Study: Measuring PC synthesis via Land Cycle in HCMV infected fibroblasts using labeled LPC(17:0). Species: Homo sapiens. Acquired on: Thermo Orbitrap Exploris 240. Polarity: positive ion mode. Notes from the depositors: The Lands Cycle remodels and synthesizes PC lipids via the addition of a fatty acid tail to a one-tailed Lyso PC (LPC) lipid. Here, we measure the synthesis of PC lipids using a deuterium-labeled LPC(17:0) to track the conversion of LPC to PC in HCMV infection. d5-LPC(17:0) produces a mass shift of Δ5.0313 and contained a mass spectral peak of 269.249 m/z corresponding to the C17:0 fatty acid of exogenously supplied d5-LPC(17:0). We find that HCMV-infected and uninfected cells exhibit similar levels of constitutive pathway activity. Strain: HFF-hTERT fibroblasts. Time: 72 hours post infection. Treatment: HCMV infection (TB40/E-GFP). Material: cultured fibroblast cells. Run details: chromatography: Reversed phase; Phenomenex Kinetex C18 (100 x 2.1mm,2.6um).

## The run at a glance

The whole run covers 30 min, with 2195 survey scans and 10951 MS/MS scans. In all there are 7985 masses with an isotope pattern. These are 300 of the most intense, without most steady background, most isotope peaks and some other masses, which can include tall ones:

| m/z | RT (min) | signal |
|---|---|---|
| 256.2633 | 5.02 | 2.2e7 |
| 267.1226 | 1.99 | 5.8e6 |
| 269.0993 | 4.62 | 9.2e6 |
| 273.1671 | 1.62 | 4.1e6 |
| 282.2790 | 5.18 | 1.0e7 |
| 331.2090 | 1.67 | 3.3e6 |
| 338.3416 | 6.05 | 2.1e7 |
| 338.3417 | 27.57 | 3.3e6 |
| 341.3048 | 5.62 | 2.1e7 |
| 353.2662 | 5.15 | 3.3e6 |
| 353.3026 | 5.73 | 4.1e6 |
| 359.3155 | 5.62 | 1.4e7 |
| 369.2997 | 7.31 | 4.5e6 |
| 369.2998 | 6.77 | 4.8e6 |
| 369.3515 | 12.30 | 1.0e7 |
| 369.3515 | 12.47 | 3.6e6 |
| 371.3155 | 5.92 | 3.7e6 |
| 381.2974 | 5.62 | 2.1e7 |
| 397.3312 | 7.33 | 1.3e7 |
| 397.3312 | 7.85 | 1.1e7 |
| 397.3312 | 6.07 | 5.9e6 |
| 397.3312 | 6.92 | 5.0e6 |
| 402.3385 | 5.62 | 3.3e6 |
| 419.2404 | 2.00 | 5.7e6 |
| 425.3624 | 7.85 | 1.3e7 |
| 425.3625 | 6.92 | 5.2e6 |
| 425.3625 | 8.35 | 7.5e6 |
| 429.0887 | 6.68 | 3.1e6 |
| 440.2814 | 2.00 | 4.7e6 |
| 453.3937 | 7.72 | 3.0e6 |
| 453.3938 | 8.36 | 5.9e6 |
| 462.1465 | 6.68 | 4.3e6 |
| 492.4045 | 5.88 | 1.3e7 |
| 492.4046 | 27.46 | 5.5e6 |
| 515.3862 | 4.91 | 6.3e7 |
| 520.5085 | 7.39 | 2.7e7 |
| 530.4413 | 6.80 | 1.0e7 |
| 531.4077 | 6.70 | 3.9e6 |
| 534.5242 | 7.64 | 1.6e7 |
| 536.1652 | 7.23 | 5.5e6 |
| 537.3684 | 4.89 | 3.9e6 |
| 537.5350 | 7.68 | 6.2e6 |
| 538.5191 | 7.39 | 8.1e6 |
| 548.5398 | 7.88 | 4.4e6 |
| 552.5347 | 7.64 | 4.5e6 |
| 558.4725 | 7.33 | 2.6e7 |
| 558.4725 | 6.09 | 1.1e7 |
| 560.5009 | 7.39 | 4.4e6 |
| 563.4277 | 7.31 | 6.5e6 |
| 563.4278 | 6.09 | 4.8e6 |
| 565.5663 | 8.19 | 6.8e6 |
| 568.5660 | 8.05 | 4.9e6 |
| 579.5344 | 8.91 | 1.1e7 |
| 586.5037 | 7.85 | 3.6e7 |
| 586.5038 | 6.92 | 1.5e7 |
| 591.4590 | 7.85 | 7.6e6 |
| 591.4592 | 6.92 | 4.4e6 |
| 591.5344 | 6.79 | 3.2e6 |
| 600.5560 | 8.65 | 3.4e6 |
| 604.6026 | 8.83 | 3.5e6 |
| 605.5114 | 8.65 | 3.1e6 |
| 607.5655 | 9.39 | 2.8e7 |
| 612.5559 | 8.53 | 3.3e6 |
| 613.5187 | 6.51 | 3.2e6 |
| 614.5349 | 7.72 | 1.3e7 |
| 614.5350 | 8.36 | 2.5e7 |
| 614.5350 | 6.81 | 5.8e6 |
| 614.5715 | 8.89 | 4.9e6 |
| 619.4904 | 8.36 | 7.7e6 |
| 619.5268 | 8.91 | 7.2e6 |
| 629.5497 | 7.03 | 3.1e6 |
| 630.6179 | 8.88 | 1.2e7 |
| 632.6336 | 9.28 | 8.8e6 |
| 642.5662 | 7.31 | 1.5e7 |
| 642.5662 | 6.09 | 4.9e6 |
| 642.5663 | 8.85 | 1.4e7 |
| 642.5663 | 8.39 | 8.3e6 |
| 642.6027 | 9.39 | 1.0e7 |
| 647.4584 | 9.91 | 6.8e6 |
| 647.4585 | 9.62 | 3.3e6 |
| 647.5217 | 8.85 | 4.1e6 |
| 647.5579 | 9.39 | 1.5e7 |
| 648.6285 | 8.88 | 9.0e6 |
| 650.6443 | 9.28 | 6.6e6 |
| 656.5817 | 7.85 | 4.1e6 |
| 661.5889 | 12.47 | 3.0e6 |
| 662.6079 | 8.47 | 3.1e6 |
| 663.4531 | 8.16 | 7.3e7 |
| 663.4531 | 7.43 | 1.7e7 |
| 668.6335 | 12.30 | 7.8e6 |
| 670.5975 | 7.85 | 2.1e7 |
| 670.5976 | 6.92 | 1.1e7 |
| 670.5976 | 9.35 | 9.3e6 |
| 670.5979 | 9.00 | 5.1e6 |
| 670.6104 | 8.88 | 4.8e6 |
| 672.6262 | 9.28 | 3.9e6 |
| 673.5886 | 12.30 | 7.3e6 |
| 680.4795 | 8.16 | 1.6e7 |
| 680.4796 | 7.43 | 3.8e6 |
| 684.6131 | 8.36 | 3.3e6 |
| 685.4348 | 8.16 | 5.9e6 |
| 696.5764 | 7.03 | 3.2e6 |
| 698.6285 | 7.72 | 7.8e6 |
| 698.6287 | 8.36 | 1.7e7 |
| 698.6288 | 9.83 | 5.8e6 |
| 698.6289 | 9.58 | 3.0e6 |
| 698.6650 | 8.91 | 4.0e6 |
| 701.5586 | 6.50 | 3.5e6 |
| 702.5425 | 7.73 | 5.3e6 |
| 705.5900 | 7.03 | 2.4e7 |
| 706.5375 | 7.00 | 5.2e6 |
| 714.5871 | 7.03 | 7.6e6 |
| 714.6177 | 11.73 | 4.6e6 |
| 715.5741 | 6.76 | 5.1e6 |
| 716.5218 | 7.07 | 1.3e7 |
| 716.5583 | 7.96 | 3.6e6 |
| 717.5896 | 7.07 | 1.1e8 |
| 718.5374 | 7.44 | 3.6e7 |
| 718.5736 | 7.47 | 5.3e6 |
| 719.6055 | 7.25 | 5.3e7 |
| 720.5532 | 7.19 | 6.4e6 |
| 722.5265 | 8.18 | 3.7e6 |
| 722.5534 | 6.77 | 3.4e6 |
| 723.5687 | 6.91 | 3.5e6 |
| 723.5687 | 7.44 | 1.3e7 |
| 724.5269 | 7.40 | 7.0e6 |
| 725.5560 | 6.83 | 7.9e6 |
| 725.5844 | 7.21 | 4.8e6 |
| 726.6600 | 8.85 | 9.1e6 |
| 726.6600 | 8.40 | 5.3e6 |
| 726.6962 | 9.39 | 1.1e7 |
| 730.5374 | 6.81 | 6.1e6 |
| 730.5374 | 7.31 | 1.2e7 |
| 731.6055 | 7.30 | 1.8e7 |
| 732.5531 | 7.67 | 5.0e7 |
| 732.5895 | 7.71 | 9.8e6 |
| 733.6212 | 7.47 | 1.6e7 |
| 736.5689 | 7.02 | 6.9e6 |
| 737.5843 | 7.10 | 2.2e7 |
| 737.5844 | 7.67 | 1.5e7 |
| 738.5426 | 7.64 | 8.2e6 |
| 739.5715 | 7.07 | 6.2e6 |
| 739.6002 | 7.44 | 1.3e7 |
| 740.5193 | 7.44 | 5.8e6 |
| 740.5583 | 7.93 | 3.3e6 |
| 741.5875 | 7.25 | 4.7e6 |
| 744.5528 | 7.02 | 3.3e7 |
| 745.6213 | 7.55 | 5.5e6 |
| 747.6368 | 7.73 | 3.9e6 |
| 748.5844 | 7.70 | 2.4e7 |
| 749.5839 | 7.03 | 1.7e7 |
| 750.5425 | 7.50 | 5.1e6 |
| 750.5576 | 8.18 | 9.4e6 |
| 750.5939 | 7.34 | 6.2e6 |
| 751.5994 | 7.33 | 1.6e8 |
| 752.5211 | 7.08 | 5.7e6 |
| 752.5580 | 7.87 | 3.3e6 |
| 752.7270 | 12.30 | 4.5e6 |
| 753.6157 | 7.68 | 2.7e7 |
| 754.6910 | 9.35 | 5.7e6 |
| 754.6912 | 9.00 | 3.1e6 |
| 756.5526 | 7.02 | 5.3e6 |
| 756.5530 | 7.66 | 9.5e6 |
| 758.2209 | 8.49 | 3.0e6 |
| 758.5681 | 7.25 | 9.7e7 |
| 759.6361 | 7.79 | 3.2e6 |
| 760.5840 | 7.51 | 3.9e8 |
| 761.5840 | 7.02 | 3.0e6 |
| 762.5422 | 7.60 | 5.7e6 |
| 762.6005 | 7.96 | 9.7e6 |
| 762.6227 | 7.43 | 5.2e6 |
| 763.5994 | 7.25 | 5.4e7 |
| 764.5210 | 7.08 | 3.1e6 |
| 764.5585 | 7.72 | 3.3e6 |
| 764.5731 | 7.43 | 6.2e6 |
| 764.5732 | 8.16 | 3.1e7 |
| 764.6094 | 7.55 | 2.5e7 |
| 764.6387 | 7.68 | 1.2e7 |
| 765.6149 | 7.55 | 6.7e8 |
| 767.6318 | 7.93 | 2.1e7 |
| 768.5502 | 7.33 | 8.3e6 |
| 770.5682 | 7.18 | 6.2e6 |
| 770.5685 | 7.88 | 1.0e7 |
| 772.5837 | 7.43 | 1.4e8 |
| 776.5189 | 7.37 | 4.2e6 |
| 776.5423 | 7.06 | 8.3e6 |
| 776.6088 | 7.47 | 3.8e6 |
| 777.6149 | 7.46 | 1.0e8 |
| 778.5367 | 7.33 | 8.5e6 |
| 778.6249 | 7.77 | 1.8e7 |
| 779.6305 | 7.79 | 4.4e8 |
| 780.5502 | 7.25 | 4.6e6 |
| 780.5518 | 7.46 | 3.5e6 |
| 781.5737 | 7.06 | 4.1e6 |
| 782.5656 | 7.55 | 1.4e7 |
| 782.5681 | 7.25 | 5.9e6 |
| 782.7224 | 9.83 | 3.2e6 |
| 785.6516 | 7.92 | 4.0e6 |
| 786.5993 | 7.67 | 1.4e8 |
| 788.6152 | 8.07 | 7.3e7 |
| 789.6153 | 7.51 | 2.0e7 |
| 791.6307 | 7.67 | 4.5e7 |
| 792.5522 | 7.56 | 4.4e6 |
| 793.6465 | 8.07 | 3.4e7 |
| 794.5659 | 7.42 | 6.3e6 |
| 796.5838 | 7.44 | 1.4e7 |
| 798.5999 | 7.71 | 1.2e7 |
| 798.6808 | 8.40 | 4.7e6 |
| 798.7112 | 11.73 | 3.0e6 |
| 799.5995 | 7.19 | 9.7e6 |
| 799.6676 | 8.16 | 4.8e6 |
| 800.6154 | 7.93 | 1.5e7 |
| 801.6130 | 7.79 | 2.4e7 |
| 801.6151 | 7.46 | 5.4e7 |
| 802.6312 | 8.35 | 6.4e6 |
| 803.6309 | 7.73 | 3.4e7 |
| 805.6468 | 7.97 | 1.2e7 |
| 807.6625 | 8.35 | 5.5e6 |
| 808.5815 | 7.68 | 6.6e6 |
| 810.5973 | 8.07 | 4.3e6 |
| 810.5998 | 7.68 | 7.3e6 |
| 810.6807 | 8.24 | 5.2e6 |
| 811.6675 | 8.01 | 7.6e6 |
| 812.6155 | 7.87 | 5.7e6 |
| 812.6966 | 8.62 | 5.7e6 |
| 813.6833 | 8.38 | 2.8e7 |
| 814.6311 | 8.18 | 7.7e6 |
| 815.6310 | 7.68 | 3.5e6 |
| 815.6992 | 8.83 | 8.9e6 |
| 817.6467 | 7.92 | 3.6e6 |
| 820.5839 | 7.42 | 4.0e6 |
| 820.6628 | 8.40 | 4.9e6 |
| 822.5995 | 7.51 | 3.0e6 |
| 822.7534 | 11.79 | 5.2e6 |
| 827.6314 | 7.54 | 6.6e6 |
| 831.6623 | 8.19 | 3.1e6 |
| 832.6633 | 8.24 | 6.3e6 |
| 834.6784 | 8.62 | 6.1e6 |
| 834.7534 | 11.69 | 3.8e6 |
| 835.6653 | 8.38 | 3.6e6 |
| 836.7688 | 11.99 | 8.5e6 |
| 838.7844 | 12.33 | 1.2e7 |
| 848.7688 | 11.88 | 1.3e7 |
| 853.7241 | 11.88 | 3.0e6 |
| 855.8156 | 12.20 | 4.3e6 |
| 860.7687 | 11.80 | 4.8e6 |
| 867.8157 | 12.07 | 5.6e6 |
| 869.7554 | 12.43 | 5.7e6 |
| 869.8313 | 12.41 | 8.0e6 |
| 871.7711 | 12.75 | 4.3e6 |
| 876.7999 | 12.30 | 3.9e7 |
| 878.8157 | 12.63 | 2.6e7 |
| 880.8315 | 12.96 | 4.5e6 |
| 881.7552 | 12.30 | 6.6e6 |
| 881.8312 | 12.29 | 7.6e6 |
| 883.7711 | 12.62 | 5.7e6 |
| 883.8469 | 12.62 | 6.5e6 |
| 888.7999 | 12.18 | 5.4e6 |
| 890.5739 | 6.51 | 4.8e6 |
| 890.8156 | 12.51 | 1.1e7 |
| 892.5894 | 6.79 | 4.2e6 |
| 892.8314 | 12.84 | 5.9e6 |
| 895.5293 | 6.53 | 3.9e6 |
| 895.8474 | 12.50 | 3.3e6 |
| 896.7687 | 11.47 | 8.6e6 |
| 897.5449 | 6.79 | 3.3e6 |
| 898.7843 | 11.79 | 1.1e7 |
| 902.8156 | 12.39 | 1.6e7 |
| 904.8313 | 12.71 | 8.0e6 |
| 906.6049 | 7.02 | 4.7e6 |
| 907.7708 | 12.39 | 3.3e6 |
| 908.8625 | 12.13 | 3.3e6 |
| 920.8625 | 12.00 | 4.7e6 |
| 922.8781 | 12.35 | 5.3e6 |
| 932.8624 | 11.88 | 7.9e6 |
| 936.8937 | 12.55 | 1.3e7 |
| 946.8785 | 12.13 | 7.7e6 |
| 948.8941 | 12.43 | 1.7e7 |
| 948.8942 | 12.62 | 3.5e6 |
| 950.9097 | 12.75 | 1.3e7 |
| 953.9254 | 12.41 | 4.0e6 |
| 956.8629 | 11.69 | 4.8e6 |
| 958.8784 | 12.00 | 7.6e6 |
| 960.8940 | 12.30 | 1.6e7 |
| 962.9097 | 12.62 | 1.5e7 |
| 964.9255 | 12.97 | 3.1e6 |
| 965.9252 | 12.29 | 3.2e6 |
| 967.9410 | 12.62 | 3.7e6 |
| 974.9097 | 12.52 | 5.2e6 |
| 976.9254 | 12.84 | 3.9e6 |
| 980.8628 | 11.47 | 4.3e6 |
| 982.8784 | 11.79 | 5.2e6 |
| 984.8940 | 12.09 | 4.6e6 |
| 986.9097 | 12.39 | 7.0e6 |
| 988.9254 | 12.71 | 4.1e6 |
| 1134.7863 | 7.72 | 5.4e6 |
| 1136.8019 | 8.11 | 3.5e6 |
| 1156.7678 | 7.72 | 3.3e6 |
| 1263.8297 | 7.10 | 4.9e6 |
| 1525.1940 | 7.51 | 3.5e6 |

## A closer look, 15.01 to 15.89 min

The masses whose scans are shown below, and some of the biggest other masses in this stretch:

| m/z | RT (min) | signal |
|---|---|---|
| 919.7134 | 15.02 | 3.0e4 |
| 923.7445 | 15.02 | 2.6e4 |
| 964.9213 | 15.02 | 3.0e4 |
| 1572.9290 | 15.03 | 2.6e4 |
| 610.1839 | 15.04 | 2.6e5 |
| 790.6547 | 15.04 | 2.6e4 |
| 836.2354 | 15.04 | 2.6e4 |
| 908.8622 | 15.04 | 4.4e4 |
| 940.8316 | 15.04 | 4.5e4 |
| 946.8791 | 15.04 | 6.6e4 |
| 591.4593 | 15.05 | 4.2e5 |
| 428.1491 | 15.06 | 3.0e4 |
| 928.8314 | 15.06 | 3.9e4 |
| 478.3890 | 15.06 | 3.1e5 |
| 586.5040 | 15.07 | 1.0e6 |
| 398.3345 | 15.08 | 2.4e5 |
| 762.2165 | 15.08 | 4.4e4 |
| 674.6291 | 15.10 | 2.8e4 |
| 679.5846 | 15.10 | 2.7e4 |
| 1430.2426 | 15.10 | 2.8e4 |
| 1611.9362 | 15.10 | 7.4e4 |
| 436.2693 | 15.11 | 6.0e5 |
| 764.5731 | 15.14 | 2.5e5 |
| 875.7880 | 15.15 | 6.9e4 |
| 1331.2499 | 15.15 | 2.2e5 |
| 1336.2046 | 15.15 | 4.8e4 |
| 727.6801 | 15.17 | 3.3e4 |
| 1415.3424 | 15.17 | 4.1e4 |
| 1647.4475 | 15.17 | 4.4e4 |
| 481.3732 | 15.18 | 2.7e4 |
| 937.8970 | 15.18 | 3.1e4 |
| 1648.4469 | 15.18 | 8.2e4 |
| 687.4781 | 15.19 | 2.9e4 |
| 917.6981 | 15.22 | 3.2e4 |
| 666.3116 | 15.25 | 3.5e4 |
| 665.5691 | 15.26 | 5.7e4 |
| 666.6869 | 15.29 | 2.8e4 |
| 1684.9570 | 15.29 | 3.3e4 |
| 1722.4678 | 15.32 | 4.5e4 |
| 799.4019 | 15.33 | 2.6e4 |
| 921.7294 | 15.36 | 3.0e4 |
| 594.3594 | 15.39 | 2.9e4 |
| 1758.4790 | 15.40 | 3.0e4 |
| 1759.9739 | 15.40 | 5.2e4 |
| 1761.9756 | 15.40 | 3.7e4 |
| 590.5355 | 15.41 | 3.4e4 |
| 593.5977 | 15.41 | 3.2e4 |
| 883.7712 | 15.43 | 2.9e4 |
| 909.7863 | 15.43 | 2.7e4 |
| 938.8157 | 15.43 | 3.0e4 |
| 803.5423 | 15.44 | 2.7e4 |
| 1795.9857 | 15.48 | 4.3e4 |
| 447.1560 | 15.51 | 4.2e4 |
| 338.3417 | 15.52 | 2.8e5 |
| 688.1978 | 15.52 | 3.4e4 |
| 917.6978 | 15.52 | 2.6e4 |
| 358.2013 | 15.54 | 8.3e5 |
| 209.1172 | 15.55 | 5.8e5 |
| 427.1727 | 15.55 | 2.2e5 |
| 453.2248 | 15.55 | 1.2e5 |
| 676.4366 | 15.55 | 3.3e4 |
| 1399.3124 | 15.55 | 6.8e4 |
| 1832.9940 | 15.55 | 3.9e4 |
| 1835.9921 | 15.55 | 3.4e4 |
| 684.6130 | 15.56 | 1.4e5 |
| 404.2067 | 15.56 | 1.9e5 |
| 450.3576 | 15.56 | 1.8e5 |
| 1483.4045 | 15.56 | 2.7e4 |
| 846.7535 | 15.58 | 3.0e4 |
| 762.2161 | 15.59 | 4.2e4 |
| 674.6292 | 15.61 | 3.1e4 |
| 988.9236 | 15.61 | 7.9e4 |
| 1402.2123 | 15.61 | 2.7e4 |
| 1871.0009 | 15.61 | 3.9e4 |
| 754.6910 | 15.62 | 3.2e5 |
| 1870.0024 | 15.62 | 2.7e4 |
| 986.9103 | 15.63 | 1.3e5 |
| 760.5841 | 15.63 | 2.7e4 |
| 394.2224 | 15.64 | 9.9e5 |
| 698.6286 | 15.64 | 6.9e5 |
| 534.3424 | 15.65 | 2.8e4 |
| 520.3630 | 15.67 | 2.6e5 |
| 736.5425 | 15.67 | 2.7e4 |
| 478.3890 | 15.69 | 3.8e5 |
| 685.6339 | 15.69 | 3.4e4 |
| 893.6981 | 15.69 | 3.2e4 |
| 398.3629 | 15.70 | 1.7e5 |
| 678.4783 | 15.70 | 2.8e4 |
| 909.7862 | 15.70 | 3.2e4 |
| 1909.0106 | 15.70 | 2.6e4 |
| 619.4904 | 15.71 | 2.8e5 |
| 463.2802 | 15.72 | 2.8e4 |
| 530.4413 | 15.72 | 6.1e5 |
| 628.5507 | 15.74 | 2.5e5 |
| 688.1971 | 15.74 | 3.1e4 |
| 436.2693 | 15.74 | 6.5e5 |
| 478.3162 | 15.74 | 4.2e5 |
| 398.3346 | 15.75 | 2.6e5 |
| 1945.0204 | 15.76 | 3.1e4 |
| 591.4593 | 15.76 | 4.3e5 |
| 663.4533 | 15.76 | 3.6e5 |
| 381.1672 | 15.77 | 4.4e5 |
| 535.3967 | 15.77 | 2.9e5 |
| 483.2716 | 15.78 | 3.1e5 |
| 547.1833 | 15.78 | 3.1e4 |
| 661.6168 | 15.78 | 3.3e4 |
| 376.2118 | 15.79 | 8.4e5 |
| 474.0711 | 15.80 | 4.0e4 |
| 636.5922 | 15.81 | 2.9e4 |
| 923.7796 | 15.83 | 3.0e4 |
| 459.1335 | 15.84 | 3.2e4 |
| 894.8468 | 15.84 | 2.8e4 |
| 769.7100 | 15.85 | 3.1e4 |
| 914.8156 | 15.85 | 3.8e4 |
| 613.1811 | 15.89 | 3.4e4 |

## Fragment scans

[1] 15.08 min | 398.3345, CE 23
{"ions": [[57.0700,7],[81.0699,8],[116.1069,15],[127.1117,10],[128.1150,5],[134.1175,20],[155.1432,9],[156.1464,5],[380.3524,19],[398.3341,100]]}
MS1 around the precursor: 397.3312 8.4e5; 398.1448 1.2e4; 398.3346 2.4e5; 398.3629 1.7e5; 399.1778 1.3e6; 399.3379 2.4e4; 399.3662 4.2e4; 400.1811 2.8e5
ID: Ion formula C24H45O4+; adduct and structure open. The selected precursor is its M+1 isotope peak.

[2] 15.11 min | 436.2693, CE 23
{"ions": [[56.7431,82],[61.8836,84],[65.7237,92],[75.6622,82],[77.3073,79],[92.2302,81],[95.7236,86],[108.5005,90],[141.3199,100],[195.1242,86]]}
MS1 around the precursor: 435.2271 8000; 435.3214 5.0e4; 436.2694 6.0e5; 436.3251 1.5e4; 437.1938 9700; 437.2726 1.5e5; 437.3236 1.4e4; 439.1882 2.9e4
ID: Best ion formula, uncertain: C24H38NO6+. This scan alone may not settle the call. Some main peaks are unassigned, so the spectrum may be mixed.

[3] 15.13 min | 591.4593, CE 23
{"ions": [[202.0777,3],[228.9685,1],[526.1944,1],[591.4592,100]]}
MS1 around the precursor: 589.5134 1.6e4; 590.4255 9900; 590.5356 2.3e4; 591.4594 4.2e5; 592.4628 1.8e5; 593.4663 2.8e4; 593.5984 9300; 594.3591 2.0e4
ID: Best ion formula, uncertain: C34H64NaO6+. This scan alone may not settle the call.

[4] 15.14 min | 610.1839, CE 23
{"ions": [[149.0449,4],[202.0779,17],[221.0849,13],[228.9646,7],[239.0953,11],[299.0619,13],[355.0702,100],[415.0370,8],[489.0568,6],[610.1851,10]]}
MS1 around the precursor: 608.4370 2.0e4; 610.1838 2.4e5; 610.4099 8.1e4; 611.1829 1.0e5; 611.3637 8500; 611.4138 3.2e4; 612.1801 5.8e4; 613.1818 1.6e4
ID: Likely siloxane background ion. (p = 0.95)

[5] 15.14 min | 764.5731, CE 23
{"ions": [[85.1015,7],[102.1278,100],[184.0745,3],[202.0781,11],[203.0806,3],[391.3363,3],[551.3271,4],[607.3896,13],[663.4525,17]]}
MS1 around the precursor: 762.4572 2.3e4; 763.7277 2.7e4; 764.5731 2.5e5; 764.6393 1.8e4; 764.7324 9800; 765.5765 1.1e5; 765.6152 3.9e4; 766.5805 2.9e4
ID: No confident match or formula.

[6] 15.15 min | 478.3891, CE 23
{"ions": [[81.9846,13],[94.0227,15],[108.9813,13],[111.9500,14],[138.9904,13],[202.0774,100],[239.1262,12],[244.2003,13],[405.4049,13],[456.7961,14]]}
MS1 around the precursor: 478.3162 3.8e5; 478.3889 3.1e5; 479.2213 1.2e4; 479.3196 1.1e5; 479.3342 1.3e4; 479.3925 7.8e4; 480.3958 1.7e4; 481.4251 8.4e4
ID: Best ion formula, uncertain: C29H52NO4+. The spectrum may be mixed.

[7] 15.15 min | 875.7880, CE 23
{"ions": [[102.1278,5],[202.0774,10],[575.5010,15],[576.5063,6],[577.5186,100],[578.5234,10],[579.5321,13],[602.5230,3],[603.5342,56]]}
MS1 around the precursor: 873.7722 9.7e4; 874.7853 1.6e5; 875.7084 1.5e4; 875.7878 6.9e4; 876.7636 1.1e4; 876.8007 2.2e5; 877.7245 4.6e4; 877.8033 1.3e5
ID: Best ion formula, uncertain: C55H104NO6+.

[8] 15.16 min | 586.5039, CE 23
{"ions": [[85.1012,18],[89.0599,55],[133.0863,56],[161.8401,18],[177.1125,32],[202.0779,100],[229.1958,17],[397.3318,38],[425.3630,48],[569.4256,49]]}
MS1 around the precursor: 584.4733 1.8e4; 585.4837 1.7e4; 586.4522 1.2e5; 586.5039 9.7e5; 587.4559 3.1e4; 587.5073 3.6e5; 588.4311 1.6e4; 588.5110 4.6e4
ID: Ion formula C34H68NO6+; adduct and structure open. (p = 0.98). Class: Glycerolipids.
Peak assignments:
- m/z 425.3630 C26H49O4+ (C8H19NO2 lost)
- m/z 397.3318 C24H45O4+ (C10H23NO2 lost)
- m/z 229.1958 C17H25+
- m/z 85.1012 C6H13+

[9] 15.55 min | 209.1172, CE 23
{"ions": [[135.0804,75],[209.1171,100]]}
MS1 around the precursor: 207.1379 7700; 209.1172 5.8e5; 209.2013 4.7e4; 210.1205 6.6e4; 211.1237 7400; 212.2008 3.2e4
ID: C12H17O3+; most likely C12H16O3 as [M+H]+. No structure assigned. (p = 0.84).
Peak assignments:
- m/z 209.1171 precursor
- m/z 135.0804 C9H11O+ (C3H6O2 lost)

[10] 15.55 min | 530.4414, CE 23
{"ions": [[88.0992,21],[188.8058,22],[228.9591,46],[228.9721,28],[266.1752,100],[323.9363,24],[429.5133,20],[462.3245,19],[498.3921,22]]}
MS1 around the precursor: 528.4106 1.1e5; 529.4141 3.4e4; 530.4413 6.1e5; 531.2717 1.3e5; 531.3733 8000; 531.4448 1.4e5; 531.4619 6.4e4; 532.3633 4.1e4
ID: Best ion formula, uncertain: C30H60NO6+. This scan alone may not settle the call. Some main peaks are unassigned, so the spectrum may be mixed.

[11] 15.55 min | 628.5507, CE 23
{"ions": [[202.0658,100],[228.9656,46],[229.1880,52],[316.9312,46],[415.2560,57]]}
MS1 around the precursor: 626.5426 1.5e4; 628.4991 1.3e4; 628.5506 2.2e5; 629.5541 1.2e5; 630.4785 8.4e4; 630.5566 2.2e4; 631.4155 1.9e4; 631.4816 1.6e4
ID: Best ion formula, uncertain: C37H74NO6+. Some main peaks are unassigned, so the spectrum may be mixed.

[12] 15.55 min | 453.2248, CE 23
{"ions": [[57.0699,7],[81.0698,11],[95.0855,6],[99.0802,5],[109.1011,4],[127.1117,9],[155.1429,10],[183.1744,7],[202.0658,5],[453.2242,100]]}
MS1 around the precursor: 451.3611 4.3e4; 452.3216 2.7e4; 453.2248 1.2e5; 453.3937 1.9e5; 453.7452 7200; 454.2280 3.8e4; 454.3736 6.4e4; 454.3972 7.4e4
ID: No confident match or formula. The spectrum may be mixed.

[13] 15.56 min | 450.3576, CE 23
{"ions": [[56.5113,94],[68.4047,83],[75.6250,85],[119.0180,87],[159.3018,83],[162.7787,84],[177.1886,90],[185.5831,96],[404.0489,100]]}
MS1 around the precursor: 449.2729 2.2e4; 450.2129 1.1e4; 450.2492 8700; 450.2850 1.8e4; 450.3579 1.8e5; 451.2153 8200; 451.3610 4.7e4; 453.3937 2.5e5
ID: Best ion formula, uncertain: C27H48NO4+. Some main peaks are unassigned, so the spectrum may be mixed.

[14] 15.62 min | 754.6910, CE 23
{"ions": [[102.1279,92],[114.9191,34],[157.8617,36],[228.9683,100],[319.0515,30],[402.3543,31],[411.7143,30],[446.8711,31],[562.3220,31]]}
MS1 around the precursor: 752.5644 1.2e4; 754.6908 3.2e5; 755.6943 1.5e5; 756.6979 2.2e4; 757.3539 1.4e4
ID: Best ion formula, uncertain: C46H92NO6+. Some main peaks are unassigned, so the spectrum may be mixed.

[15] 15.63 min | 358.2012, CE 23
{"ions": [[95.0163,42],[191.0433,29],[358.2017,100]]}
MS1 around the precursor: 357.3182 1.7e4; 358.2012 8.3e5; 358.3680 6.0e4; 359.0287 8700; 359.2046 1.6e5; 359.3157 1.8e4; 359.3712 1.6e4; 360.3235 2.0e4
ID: Ion formula C21H28NO4+; adduct and structure open. This scan alone may not settle the call.

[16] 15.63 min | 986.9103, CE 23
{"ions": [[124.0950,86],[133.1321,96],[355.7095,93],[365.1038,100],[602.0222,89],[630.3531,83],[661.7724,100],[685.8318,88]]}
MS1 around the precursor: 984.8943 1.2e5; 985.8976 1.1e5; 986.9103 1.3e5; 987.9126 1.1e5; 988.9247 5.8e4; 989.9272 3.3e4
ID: Best ion formula, uncertain: C63H120NO6+. Some main peaks are unassigned, so the spectrum may be mixed.

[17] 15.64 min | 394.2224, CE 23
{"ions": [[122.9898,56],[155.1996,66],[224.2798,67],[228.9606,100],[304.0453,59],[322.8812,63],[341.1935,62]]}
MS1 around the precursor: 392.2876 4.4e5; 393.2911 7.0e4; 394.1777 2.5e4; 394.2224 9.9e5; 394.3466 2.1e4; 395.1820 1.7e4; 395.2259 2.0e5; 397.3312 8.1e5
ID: Best ion formula, uncertain: C21H32NO6+. This scan alone may not settle the call.

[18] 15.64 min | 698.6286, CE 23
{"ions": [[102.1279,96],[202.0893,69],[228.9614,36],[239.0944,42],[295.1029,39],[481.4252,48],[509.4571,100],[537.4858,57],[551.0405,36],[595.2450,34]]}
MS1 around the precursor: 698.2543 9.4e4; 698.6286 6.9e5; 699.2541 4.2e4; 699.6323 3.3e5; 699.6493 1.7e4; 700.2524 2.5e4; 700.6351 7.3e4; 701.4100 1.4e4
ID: Best ion formula, uncertain: C42H84NO6+.

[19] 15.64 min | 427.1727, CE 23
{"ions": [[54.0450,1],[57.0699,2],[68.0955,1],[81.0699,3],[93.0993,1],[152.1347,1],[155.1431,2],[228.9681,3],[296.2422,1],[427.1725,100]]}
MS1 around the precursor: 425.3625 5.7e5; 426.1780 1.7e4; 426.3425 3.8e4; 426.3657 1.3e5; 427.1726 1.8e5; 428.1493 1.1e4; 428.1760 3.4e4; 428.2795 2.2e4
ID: Best ion formula, uncertain: C22H28NaO7+. This scan alone may not settle the call.

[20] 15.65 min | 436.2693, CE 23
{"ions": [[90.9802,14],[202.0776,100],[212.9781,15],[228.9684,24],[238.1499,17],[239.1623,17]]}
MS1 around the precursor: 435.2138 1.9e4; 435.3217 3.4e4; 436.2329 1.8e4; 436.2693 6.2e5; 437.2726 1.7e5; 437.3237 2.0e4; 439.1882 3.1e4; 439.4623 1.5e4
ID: Best ion formula, uncertain: C24H38NO6+. This scan alone may not settle the call. (p = 0.73).
Peak assignments:
- m/z 202.0776 C16H10+•

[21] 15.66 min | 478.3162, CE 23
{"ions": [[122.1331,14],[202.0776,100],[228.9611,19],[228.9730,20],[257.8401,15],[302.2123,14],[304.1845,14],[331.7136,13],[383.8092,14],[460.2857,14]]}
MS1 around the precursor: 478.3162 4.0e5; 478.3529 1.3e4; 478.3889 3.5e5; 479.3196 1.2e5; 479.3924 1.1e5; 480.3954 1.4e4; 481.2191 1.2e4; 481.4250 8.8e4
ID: Best ion formula, uncertain: C27H44NO6+. This scan alone may not settle the call. Some main peaks are unassigned, so the spectrum may be mixed.

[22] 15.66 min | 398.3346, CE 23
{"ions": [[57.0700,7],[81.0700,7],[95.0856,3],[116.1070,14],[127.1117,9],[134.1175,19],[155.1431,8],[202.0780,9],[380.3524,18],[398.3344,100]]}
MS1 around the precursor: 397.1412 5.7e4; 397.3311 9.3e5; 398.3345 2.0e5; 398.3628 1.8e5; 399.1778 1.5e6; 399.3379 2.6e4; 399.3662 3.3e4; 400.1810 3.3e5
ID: Ion formula C24H45O4+; adduct and structure open. The selected precursor is its M+1 isotope peak.

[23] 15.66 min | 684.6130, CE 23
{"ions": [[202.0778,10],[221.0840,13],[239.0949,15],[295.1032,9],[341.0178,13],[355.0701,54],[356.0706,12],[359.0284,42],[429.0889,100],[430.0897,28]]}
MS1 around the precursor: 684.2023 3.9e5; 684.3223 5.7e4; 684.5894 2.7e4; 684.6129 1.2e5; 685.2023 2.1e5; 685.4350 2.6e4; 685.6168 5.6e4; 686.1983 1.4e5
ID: Likely siloxane background ion. (p = 0.95) The spectrum may be mixed.

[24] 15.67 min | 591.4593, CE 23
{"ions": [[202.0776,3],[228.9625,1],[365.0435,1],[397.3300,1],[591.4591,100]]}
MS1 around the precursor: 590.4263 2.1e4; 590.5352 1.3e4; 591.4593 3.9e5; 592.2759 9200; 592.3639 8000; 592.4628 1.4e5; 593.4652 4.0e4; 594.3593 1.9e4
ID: Ion formula C34H64NaO6+; adduct and structure open. This ion alone may not settle the call.

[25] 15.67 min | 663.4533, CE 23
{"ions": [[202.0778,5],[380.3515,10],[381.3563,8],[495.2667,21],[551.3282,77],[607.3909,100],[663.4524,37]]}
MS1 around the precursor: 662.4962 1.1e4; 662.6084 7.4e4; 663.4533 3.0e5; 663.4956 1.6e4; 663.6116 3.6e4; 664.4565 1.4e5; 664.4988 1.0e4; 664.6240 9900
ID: Likely Tris(2,4-di-tert-butylphenyl)phosphate, CC(C)(C)c1ccc(OP(=O)(Oc2ccc(C(C)(C)C)cc2C(C)(C)C)Oc2ccc(C(C)(C)C)cc2C(C)(C)C)c(C(C)(C)C)c1 (C42H63O4P, [M+H]+). (p = 0.78). Class: Organic phosphoric acids and derivatives.
Possible structures for C42H63O4P [M+H]+ (probability):
- Tris(2,4-di-tert-butylphenyl)phosphate, CC(C)(C)c1ccc(OP(=O)(Oc2ccc(C(C)(C)C)cc2C(C)(C)C)Oc2ccc(C(C)(C)C)cc2C(C)(C)C)c(C(C)(C)C)c1 0.78
- something else 0.22
Peak assignments:
- m/z 663.4524 precursor
- m/z 607.3909 C38H56O4P+ (C4H8 lost)
- m/z 551.3282 C34H48O4P+ (C8H16 lost)
- m/z 495.2667 C30H40O4P+ (C12H24 lost)

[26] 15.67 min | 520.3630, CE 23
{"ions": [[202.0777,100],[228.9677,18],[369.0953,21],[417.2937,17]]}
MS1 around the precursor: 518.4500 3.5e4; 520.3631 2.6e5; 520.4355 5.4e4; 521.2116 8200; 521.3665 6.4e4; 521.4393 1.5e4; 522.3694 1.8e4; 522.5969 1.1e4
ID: Best ion formula, uncertain: C30H50NO6+. (p = 0.60).
Possible structures for C30H46O6 [M+NH4]+ (probability):
- Medicagenic acid, CC1(C)CCC2(C(=O)O)CCC3(C)C(=CCC4C5(C)CC(O)C(O)C(C)(C(=O)O)C5CCC43C)C2C1 0.13
- something else 0.87
Peak assignments:
- m/z 202.0777 C16H10+•

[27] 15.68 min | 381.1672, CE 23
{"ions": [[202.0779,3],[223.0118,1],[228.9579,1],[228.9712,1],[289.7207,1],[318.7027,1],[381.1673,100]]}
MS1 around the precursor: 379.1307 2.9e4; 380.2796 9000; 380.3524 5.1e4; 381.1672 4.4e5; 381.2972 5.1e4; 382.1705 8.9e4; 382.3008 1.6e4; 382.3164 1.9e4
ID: Best ion formula, uncertain: C21H26NaO5+. This ion alone may not settle the call. (p = 0.80).
Peak assignments:
- m/z 381.1673 precursor
- m/z 202.0779 C16H10+•

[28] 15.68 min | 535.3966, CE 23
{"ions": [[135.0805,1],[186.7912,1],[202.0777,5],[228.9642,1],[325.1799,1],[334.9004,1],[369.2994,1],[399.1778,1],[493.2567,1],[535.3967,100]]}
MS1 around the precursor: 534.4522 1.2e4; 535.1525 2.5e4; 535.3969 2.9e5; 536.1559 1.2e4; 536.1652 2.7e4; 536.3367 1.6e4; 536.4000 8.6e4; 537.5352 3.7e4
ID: Best ion formula, uncertain: C30H56NaO6+. This ion alone may not settle the call.

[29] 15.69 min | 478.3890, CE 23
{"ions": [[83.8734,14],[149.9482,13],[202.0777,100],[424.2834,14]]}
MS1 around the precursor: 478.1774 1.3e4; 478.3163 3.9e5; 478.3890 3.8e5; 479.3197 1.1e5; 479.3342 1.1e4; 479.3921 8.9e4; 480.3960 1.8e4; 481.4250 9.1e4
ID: Best ion formula, uncertain: C29H52NO4+. The spectrum may be mixed.

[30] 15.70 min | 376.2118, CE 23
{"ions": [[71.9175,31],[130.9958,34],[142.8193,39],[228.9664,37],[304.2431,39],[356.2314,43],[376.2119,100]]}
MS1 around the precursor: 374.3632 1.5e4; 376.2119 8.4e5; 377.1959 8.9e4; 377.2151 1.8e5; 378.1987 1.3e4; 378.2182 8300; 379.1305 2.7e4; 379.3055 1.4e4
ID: Best ion formula, uncertain: C21H30NO5+. This scan alone may not settle the call. Some main peaks are unassigned, so the spectrum may be mixed.

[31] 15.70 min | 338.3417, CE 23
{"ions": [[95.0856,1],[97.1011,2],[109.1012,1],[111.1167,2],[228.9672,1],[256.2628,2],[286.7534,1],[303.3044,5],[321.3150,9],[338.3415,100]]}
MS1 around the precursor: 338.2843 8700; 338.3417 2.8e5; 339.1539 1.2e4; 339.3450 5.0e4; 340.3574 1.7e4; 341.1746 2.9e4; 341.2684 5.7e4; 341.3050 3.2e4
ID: A weak lead: FA 22:1 amide, C22H43NO, [M+H]+. (p = 0.68).
Peak assignments:
- m/z 338.3415 precursor
- m/z 321.3150 C22H41O+ (NH3 lost)
- m/z 303.3044 C22H39+ (H2O + NH3 lost)
- m/z 256.2628 C16H34NO+ (C6H10 lost)
- m/z 111.1167 C8H15+
- m/z 109.1012 C8H13+
- m/z 97.1011 C7H13+
- m/z 95.0856 C7H11+

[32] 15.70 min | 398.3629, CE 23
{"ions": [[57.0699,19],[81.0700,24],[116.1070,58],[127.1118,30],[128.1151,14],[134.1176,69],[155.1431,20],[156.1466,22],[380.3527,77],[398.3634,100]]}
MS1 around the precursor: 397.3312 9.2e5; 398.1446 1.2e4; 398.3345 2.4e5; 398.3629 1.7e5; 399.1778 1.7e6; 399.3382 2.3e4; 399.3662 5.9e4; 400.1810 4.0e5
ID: A weak lead: FA 18:1 amide of diisopropanolamine, C24H47NO3, [M+H]+. (p = 0.57) The spectrum may be mixed.
Peak assignments:
- m/z 398.3634 precursor
- m/z 380.3527 C24H46NO2+ (H2O lost)
- m/z 155.1431 C10H19O+
- m/z 134.1176 C6H16NO2+
- m/z 127.1118 C8H15O+
- m/z 116.1070 C6H14NO+
- m/z 81.0700 C6H9+
- m/z 57.0699 C4H9+

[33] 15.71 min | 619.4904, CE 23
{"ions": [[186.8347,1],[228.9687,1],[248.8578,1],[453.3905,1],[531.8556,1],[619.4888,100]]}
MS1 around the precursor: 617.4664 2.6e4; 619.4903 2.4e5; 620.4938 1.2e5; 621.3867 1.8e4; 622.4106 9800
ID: Best ion formula, uncertain: C36H68NaO6+.

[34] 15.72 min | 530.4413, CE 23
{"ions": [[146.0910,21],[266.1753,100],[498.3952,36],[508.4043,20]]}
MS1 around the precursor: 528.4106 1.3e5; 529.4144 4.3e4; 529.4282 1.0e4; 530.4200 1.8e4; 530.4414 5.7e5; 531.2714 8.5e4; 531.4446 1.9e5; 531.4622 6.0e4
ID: Best ion formula, uncertain: C30H60NO6+. (p = 0.52).
Peak assignments:
- m/z 266.1753 C15H24NO3+

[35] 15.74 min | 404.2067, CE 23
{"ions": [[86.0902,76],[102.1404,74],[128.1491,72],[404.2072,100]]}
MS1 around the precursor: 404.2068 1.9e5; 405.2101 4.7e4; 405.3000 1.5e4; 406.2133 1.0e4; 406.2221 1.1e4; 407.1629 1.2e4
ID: Best ion formula, uncertain: C22H30NO6+. Some main peaks are unassigned, so the spectrum may be mixed.

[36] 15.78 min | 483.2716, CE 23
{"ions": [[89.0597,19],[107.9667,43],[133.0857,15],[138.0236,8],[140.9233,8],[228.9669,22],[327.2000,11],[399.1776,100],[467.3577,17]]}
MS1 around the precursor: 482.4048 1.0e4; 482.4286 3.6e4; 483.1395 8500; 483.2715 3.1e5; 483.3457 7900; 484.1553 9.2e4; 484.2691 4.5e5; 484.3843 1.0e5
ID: Best ion formula, uncertain: C27H40NaO6+. This ion alone may not settle the call. (p = 0.83).
Peak assignments:
- m/z 399.1776 C21H28NaO6+ (C6H12 lost)

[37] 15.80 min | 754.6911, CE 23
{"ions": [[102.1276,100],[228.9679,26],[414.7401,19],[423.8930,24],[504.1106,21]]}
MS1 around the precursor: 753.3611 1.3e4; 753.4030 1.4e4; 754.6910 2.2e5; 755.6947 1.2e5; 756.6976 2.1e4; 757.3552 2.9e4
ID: Best ion formula, uncertain: C46H92NO6+. (p = 0.89)

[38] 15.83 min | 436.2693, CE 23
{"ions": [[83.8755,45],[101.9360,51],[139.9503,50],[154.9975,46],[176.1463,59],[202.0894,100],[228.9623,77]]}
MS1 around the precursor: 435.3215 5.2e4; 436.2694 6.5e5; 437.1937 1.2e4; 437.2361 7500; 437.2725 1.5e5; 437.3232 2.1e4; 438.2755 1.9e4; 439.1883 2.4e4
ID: Best ion formula, uncertain: C24H38NO6+. This scan alone may not settle the call. Some main peaks are unassigned, so the spectrum may be mixed.

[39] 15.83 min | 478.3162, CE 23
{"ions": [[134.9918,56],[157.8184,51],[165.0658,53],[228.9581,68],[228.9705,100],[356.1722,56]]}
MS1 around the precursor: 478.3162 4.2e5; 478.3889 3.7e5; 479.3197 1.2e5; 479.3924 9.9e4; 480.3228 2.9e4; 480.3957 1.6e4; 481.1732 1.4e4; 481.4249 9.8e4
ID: Best ion formula, uncertain: C27H44NO6+. This scan alone may not settle the call. Some main peaks are unassigned, so the spectrum may be mixed.

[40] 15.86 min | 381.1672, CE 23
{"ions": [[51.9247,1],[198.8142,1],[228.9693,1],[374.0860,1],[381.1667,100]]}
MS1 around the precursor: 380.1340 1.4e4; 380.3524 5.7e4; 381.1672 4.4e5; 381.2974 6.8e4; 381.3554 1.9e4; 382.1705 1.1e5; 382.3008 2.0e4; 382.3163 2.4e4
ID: Best ion formula, uncertain: C21H26NaO5+. This ion alone may not settle the call.

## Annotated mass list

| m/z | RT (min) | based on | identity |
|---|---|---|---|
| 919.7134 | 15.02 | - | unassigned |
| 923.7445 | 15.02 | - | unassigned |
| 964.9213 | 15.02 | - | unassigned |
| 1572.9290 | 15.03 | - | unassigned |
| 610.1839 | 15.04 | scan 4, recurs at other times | probably a siloxane background ion (perhaps background, or a peak's tail) |
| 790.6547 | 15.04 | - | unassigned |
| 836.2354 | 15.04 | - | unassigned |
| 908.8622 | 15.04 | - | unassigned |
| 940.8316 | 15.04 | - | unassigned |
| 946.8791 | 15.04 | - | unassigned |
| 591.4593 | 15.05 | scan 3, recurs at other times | tentatively C34H64NaO6+ (perhaps background, or a peak's tail) |
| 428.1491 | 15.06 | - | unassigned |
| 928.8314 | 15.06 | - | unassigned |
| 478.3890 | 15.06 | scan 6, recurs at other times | tentatively C29H52NO4+ (the spectrum may be mixed) (perhaps background, or a peak's tail) |
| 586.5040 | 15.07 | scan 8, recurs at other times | C34H68NO6+ (perhaps background, or a peak's tail) |
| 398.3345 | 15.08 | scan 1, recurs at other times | perhaps an isotope peak of C24H45O4+ (perhaps background, or a peak's tail) |
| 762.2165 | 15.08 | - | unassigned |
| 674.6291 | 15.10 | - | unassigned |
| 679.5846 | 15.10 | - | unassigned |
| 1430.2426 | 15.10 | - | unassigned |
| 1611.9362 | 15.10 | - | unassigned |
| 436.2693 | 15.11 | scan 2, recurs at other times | tentatively C24H38NO6+ (the spectrum may be mixed) (perhaps background, or a peak's tail) |
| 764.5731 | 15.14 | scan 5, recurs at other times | unassigned (perhaps background, or a peak's tail) |
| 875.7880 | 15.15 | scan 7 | perhaps an isotope peak of C55H104NO6+ |
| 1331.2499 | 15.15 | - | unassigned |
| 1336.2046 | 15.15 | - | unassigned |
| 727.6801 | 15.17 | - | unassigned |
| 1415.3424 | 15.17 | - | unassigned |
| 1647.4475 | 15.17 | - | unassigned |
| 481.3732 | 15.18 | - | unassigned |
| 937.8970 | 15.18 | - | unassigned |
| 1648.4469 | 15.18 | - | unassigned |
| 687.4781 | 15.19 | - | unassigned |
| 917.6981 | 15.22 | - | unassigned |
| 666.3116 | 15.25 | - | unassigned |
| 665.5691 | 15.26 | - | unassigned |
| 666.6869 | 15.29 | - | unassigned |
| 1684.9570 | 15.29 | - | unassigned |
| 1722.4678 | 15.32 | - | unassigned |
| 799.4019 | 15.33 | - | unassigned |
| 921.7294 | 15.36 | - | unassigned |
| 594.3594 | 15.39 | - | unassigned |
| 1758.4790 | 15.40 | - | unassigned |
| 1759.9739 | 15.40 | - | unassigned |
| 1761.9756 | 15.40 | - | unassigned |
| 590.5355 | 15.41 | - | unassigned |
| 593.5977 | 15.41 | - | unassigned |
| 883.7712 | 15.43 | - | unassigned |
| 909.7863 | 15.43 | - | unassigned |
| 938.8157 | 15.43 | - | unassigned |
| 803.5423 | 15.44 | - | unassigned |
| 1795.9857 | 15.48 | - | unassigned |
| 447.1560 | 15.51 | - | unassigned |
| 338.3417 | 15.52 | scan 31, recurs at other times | tentatively FA 22:1 amide, C22H43NO [M+H]+, usually a lab contaminant (perhaps background, or a peak's tail) |
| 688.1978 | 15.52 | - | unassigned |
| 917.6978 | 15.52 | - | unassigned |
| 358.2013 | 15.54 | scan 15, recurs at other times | probably C21H28NO4+ (perhaps background, or a peak's tail) |
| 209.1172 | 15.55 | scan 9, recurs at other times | probably C12H16O3 [M+H]+ (perhaps background, or a peak's tail) |
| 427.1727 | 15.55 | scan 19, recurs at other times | tentatively C22H28NaO7+ (perhaps background, or a peak's tail) |
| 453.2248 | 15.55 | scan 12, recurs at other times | unassigned (perhaps background, or a peak's tail) |
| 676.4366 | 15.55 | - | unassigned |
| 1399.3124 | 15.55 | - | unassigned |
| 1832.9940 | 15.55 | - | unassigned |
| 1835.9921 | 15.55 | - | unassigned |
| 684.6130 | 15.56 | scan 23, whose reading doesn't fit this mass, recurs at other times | unassigned (perhaps background, or a peak's tail) |
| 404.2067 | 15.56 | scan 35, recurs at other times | tentatively C22H30NO6+ (the spectrum may be mixed) (perhaps background, or a peak's tail) |
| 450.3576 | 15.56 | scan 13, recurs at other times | tentatively C27H48NO4+ (the spectrum may be mixed) (perhaps background, or a peak's tail) |
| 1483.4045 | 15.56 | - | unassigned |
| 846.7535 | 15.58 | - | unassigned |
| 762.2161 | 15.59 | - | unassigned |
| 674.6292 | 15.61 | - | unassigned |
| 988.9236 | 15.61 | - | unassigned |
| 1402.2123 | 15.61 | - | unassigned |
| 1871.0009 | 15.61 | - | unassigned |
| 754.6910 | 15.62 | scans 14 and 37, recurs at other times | tentatively C46H92NO6+ (the spectrum may be mixed) (perhaps background, or a peak's tail) |
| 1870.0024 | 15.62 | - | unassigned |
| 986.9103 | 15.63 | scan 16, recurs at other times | tentatively C63H120NO6+ (the spectrum may be mixed) (perhaps background, or a peak's tail) |
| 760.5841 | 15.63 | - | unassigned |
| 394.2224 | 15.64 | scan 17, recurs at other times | tentatively C21H32NO6+ (perhaps background, or a peak's tail) |
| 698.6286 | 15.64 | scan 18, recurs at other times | tentatively C42H84NO6+ (perhaps background, or a peak's tail) |
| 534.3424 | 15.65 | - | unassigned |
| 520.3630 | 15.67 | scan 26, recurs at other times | tentatively C30H50NO6+ (perhaps background, or a peak's tail) |
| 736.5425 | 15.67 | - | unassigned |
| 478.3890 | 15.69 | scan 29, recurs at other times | tentatively C29H52NO4+ (the spectrum may be mixed) (perhaps background, or a peak's tail) |
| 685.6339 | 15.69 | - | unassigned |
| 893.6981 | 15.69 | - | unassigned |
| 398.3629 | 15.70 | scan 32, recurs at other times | tentatively FA 18:1 amide of diisopropanolamine, C24H47NO3 [M+H]+ (the spectrum may be mixed), usually a lab contaminant (perhaps background, or a peak's tail) |
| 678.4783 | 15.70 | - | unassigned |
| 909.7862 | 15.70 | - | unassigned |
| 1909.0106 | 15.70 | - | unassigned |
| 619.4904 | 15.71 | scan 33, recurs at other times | tentatively C36H68NaO6+ (perhaps background, or a peak's tail) |
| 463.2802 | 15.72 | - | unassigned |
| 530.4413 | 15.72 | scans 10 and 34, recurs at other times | tentatively C30H60NO6+ (the spectrum may be mixed) (perhaps background, or a peak's tail) |
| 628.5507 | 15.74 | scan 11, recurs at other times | tentatively C37H74NO6+ (the spectrum may be mixed) (perhaps background, or a peak's tail) |
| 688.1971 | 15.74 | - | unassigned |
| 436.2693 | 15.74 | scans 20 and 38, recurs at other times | tentatively C24H38NO6+ (perhaps background, or a peak's tail) |
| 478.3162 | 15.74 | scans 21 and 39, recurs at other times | tentatively C27H44NO6+ (the spectrum may be mixed) (perhaps background, or a peak's tail) |
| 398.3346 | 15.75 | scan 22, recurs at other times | perhaps an isotope peak of C24H45O4+ (perhaps background, or a peak's tail) |
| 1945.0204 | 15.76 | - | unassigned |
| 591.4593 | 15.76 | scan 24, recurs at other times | probably C34H64NaO6+ (perhaps background, or a peak's tail) |
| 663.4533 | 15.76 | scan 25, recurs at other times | likely Tris(2,4-di-tert-butylphenyl)phosphate, C42H63O4P [M+H]+, usually a lab contaminant (perhaps background, or a peak's tail) |
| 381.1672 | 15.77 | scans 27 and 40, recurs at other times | tentatively C21H26NaO5+ (perhaps background, or a peak's tail) |
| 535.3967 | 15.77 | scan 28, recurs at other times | tentatively C30H56NaO6+ (perhaps background, or a peak's tail) |
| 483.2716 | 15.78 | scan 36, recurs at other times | tentatively C27H40NaO6+ (perhaps background, or a peak's tail) |
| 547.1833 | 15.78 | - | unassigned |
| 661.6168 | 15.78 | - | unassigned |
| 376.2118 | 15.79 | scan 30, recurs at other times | tentatively C21H30NO5+ (the spectrum may be mixed) (perhaps background, or a peak's tail) |
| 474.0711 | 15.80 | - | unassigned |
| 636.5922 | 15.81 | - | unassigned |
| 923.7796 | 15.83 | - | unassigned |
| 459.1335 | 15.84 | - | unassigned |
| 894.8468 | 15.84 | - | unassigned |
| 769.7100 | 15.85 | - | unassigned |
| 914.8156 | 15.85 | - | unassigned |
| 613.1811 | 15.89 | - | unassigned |